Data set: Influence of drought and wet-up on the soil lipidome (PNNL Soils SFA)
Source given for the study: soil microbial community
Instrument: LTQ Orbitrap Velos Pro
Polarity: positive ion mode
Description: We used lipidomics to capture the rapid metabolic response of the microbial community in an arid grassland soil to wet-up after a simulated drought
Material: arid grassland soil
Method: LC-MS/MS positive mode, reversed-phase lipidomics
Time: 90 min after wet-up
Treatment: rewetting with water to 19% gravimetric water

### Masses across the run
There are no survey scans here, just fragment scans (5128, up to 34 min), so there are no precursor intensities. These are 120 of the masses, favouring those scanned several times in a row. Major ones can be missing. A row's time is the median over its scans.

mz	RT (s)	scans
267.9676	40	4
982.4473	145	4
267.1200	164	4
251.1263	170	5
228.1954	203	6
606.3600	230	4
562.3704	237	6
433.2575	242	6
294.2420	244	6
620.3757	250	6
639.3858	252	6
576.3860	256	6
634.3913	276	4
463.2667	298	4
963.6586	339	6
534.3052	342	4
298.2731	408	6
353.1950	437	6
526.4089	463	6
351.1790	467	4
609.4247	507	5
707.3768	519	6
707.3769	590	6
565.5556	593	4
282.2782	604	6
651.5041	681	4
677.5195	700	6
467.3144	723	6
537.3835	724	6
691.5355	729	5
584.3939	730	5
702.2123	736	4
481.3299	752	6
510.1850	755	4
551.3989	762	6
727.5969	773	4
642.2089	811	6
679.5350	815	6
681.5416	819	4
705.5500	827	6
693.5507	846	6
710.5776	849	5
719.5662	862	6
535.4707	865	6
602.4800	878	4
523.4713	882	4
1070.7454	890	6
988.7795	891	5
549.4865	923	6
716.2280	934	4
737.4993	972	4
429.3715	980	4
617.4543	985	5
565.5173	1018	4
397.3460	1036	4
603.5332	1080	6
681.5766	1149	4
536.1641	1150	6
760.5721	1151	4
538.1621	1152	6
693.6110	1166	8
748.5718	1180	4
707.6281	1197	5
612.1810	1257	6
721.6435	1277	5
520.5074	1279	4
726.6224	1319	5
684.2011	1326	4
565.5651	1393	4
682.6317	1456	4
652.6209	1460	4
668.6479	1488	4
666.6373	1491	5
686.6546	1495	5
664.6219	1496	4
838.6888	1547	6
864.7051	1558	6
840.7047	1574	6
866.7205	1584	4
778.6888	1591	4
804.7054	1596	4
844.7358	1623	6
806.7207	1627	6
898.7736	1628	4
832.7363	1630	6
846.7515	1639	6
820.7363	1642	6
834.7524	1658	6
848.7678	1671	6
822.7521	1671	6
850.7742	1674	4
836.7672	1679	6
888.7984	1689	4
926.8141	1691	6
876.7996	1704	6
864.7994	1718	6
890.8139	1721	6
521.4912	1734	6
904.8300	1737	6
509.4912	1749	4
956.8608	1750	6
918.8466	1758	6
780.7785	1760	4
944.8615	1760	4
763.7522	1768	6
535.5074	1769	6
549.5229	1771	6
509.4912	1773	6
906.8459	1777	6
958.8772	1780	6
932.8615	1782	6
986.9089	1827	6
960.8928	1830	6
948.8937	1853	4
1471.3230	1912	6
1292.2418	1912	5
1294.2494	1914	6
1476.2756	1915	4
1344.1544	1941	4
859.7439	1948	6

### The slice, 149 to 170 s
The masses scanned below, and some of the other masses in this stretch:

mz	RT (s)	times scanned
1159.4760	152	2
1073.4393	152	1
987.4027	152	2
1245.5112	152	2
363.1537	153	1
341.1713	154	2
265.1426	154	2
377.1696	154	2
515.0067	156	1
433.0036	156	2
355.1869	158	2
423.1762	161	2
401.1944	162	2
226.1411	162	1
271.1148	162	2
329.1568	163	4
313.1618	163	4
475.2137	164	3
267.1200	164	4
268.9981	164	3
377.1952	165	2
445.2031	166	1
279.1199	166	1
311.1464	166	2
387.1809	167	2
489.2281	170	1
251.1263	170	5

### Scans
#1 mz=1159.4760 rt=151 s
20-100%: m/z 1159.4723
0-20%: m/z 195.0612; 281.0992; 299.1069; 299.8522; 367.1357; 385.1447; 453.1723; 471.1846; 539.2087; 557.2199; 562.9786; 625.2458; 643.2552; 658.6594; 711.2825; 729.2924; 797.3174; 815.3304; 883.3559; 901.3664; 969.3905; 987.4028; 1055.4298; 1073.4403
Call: Ion C52H80NaO27+, likely [M+Na]+ of C52H80O27; structure open. Estimated probability 0.84.
Structure candidates for C52H80O27 [M+Na]+, most likely first:
  CC(O)CC(=O)OC(C)CC(=O)OC(C)CC(=O)OC(C)CC(=O)OC(C)CC(=O)OC(C)CC(=O)OC(C)CC(=O)OC(C)CC(=O)OC(C)CC(=O)OC(C)CC(=O)OC(C)CC(=O)OC(C)CC(=O)OC(C)CC(=O)O (in silico), p=0.17
  something else, p=0.83
Assigned peaks:
  1159.4723 C52H80NaO27+ (precursor)
  385.1447 C16H26NaO9+
  367.1357 C16H24NaO8+
  299.1069 C21H15O2+
  281.0992 C12H18NaO6+
  195.0612 C8H12NaO4+

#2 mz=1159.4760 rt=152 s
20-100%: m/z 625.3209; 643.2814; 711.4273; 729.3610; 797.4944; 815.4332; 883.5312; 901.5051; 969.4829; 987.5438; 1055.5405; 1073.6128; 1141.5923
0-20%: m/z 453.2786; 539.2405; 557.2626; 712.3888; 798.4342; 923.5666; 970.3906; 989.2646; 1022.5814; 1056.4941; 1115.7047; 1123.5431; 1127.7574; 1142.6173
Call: Ion formula probably C52H80NaO27+. A better scan would help confirm this.

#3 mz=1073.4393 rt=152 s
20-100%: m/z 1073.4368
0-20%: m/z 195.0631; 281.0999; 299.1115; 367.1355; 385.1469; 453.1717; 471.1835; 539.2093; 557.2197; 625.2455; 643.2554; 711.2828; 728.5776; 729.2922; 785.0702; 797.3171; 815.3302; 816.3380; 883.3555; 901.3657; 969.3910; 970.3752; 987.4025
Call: Ion C48H74NaO25+, likely [M+Na]+ of C48H74O25; structure open. Estimated probability 0.86.
Structure candidates for C48H74O25 [M+Na]+, most likely first:
  CC(O)CC(=O)OC(C)CC(=O)OC(C)CC(=O)OC(C)CC(=O)OC(C)CC(=O)OC(C)CC(=O)OC(C)CC(=O)OC(C)CC(=O)OC(C)CC(=O)OC(C)CC(=O)OC(C)CC(=O)OC(C)CC(=O)O (in silico), p=0.15
  something else, p=0.85
Assigned peaks:
  1073.4368 C48H74NaO25+ (precursor)
  453.1717 C20H30NaO10+
  367.1355 C16H24NaO8+
  299.1115 C14H19O7+
  195.0631 C8H12NaO4+

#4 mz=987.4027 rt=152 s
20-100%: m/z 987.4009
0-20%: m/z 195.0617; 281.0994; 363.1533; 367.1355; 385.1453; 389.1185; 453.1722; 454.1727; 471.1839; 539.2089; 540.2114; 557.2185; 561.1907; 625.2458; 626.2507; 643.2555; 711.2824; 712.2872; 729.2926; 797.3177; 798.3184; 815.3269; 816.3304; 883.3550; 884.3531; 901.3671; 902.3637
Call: Ion C44H68NaO23+, likely [M+Na]+ of C44H68O23; structure open. Estimated probability 0.83.
Structure candidates for C44H68O23 [M+Na]+, most likely first:
  CC(O)CC(=O)OC(C)CC(=O)OC(C)CC(=O)OC(C)CC(=O)OC(C)CC(=O)OC(C)CC(=O)OC(C)CC(=O)OC(C)CC(=O)OC(C)CC(=O)OC(C)CC(=O)OC(C)CC(=O)O (in silico), p=0.15
  something else, p=0.85
Assigned peaks:
  987.4009 C44H68NaO23+ (precursor)
  884.3531 C38H60O23+•
  561.1907 C26H34NaO12+
  389.1185 C18H22NaO8+
  385.1453 C16H26NaO9+
  367.1355 C16H24NaO8+
  281.0994 C12H18NaO6+
  195.0617 C8H12NaO4+

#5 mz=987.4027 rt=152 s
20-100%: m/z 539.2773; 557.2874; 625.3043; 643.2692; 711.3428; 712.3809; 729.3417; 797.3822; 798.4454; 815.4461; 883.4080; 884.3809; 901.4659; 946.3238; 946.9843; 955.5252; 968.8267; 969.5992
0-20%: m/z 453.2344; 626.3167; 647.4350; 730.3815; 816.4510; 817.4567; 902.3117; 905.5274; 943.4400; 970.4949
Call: Ion formula probably C44H68NaO23+. A better scan would help confirm this.

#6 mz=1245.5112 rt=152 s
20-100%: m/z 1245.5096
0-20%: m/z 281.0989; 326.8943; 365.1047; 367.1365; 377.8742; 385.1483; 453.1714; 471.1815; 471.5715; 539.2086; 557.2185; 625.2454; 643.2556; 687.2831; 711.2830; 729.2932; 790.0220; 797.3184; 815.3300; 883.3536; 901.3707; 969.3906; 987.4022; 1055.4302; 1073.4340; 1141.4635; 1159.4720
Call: Ion C56H86NaO29+, likely [M+Na]+ of C56H86O29; structure open. Estimated probability 0.80.
Structure candidates for C56H86O29 [M+Na]+, most likely first:
  CC(O)CC(=O)OC(C)CC(=O)OC(C)CC(=O)OC(C)CC(=O)OC(C)CC(=O)OC(C)CC(=O)OC(C)CC(=O)OC(C)CC(=O)OC(C)CC(=O)OC(C)CC(=O)OC(C)CC(=O)OC(C)CC(=O)OC(C)CC(=O)OC(C)CC(=O)O (in silico), p=0.17
  something else, p=0.83
Assigned peaks:
  1245.5096 C56H86NaO29+ (precursor)
  1073.4340 C48H74NaO25+
  471.1815 C20H32NaO11+
  453.1714 C20H30NaO10+
  385.1483 C18H25O9+
  365.1047 C12H22NaO11+
  281.0989 C12H18NaO6+

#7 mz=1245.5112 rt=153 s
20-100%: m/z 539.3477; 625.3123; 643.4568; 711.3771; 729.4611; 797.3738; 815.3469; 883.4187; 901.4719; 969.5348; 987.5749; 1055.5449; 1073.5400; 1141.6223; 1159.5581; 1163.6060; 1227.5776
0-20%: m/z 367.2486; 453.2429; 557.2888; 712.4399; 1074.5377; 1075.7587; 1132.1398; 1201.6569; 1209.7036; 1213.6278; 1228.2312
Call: Ion formula probably C56H86NaO29+. A better scan would help confirm this.

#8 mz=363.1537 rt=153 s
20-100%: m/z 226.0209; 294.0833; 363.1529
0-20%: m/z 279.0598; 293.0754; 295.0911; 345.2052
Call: Tentative formulas, best first: C18H23N2O6+ 0.84. Top candidate: [M+H]+ of C18H22N2O6. Under C18H23N2O6+: fragments: 293.0754 C13H13N2O6+, 279.0598 C12H11N2O6+. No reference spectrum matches.

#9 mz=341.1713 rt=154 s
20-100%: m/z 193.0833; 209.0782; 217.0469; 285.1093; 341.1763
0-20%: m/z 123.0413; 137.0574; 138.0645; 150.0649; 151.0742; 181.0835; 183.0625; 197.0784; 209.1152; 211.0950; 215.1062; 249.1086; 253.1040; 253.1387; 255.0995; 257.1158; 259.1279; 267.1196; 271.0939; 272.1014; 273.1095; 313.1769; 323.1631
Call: Ion C19H26NaO4+, likely [M+Na]+ of C19H26O4; structure open. This ion alone may not settle the call. Estimated probability 0.79.
Assigned peaks:
  313.1769 C18H26NaO3+ (loss of CO)
  285.1093 C15H18NaO4+ (loss of C4H8)
  273.1095 C14H18NaO4+ (loss of C5H8)
  271.0939 C14H16NaO4+ (loss of C5H10)
  257.1158 C16H17O3+
  217.0469 C10H10NaO4+
  209.0782 C9H14NaO4+
  197.0784 C8H14NaO4+
  193.0833 C9H14NaO3+
  183.0625 C7H12NaO4+
  181.0835 C8H14NaO3+
  137.0574 C6H10NaO2+
  123.0413 C5H8NaO2+

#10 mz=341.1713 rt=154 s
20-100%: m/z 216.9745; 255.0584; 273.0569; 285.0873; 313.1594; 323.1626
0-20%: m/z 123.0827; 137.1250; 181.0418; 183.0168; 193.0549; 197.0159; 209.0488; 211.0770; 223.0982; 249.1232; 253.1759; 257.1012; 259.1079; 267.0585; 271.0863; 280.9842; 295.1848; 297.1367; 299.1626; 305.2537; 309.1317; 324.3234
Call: Ion formula C19H26NaO4+; adduct and structure open. This ion alone may not settle the call. Much of the strong signal is not assigned to this ion.

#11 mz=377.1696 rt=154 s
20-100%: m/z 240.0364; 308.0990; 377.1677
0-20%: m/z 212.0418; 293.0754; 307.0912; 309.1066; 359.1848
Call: Tentative formulas, best first: C19H25N2O6+ 0.77. Top candidate: [M+H]+ of C19H24N2O6. Under C19H25N2O6+: assigned ions: 307.0912 C14H15N2O6+, 293.0754 C13H13N2O6+. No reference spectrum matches.

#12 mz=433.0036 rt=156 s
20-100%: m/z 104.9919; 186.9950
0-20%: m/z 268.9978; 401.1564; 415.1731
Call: Reads as salt cluster ion (C10H15O10Na6+). Estimated probability 0.87.

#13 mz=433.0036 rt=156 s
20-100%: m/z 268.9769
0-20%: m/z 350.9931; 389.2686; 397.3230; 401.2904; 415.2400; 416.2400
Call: Reads as salt cluster ion (C10H15O10Na6+). A better scan would help confirm this. Estimated probability 0.85.

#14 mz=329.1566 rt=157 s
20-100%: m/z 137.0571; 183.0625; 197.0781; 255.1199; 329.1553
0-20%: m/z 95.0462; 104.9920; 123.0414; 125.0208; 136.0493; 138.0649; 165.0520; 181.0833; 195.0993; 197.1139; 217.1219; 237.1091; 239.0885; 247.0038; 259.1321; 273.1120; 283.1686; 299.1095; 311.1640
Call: Ion formula probably C14H26NaO7+. This ion alone may not settle the call. Estimated probability 0.78.
Assigned peaks:
  329.1553 C14H26NaO7+ (precursor)
  255.1199 C11H20NaO5+ (loss of C3H6O2)
  239.0885 C10H16NaO5+ (loss of C4H10O2)
  197.0781 C8H14NaO4+
  195.0993 C9H16NaO3+
  183.0625 C7H12NaO4+
  181.0833 C8H14NaO3+
  165.0520 C7H10NaO3+
  137.0571 C6H10NaO2+
  125.0208 C4H6NaO3+
  123.0414 C5H8NaO2+

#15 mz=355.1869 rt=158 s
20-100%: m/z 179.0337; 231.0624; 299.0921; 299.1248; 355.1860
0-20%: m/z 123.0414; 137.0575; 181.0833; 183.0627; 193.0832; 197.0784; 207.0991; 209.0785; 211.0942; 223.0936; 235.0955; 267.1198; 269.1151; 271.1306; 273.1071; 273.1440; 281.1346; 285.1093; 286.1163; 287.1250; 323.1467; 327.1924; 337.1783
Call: Ion formula probably C20H28NaO4+. Estimated probability 0.70.
Structure candidates for C20H28O4 [M+Na]+, most likely first:
  CCC(C)C(=O)C1=C(O)C(=O)C(CC=C(C)C)(CC=C(C)C)C1=O, p=0.11
  CC(C)=CCC1(CC=C(C)C)C(=O)C=C(O)C(C(=O)C(C)C)=C1O, p=0.06
  something else, p=0.83
Assigned peaks:
  355.1860 C20H28NaO4+ (precursor)
  337.1783 C20H26NaO3+ (loss of H2O)
  327.1924 C19H28NaO3+ (loss of CO)
  299.1248 C16H20NaO4+ (loss of C4H8)
  287.1250 C15H20NaO4+ (loss of C5H8)
  285.1093 C15H18NaO4+ (loss of C5H10)
  271.1306 C15H20NaO3+ (loss of C5H8O)
  231.0624 C11H12NaO4+
  223.0936 C10H16NaO4+
  211.0942 C9H16NaO4+
  209.0785 C9H14NaO4+
  207.0991 C10H16NaO3+
  193.0832 C9H14NaO3+
  183.0627 C7H12NaO4+
  181.0833 C8H14NaO3+
  179.0337 C9H7O4+
  137.0575 C6H10NaO2+
  123.0414 C5H8NaO2+

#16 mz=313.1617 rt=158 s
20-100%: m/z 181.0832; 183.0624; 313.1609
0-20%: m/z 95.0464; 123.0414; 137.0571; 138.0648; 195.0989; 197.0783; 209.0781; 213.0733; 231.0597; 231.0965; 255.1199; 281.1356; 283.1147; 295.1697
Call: Ion C14H26NaO6+, likely [M+Na]+ of C14H26O6; structure open. Estimated probability 0.88.
Assigned peaks:
  313.1609 C14H26NaO6+ (precursor)
  255.1199 C11H20NaO5+ (loss of C3H6O)
  209.0781 C9H14NaO4+
  195.0989 C9H16NaO3+
  183.0624 C7H12NaO4+
  181.0832 C8H14NaO3+
  137.0571 C6H10NaO2+
  123.0414 C5H8NaO2+

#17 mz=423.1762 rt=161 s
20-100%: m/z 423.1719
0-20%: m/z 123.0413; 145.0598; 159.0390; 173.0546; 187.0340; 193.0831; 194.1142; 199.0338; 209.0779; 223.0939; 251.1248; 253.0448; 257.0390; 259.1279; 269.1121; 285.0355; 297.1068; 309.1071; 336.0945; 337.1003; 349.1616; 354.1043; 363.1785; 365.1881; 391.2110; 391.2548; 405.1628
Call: By mass alone: 173.0546 C6H9N2O4+, 145.0598 C5H9N2O3+. Tentative formulas, best first: C20H27N2O8+ 0.27. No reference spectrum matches.

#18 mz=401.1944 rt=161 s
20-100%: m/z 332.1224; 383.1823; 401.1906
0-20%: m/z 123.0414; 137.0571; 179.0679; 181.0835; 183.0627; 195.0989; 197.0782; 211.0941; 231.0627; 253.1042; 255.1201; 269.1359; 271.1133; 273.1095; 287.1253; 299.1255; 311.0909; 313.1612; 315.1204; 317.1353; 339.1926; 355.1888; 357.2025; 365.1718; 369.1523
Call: Tentative formulas, best first: C21H30NaO6+ 0.32. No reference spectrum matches.

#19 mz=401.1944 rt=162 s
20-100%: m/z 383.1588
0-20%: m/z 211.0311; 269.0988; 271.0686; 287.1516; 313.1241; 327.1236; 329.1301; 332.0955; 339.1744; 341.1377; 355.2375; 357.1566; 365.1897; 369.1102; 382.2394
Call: Ion formula probably C23H29O6+. A better scan would help confirm this. Much of the strong signal is not assigned to this ion.

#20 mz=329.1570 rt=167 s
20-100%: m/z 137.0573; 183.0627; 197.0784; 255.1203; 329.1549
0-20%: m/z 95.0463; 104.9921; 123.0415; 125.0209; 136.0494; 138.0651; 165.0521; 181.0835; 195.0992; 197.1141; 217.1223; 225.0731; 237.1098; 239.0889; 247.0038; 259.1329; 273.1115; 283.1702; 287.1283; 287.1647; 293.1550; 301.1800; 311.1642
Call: Ion formula probably C14H26NaO7+. This ion alone may not settle the call. Estimated probability 0.67.
Assigned peaks:
  329.1549 C14H26NaO7+ (precursor)
  255.1203 C11H20NaO5+ (loss of C3H6O2)
  239.0889 C10H16NaO5+ (loss of C4H10O2)
  237.1098 C11H18NaO4+ (loss of C3H8O3)
  197.0784 C8H14NaO4+
  195.0992 C9H16NaO3+
  183.0627 C7H12NaO4+
  181.0835 C8H14NaO3+
  165.0521 C7H10NaO3+
  137.0573 C6H10NaO2+
  125.0209 C4H6NaO3+
  123.0415 C5H8NaO2+

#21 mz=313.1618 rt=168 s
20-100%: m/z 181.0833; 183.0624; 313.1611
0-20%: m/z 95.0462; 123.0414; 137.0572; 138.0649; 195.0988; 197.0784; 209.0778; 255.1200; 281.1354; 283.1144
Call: Ion C14H26NaO6+, likely [M+Na]+ of C14H26O6; structure open. Estimated probability 0.88.
Assigned peaks:
  313.1611 C14H26NaO6+ (precursor)
  255.1200 C11H20NaO5+ (loss of C3H6O)
  195.0988 C9H16NaO3+
  183.0624 C7H12NaO4+
  181.0833 C8H14NaO3+
  137.0572 C6H10NaO2+
  123.0414 C5H8NaO2+

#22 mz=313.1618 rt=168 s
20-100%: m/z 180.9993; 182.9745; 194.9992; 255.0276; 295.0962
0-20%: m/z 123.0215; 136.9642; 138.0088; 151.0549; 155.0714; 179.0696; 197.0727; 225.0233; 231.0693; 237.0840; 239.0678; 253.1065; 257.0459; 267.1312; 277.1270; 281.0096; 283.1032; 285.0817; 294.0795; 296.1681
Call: Ion formula probably C14H26NaO6+. A better scan would help confirm this. Much of the strong signal is not assigned to this ion.

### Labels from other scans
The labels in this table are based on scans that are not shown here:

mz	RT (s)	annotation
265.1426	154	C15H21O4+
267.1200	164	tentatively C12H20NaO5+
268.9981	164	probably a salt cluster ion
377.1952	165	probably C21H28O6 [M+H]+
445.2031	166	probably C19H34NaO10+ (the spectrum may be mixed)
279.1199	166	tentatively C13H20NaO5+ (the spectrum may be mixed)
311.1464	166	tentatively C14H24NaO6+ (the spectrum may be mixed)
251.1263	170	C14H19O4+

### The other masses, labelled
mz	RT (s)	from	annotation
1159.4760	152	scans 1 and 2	probably C52H80O27 [M+Na]+
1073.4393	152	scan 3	probably C48H74O25 [M+Na]+
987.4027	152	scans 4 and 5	probably C44H68O23 [M+Na]+
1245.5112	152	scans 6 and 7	probably C56H86O29 [M+Na]+
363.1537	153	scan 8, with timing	probably [M+2Na-H]+ of the molecule that gives 341.1713 (C19H26O4)
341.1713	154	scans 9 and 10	probably C19H26O4 [M+Na]+
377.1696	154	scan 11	unassigned
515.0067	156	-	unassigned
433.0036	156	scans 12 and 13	probably a salt cluster ion
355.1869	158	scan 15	tentatively C20H28NaO4+
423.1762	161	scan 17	unassigned
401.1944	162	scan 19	tentatively C23H29O6+ (the spectrum may be mixed)
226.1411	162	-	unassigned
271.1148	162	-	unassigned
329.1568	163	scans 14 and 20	tentatively C14H26NaO7+
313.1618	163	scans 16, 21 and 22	probably C14H26O6 [M+Na]+
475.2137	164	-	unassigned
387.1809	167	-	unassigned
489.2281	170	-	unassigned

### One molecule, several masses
- At 154 s, 2 masses probably come from one molecule, C19H26O4: 341.1713 [M+Na]+ and 363.1537 [M+2Na-H]+.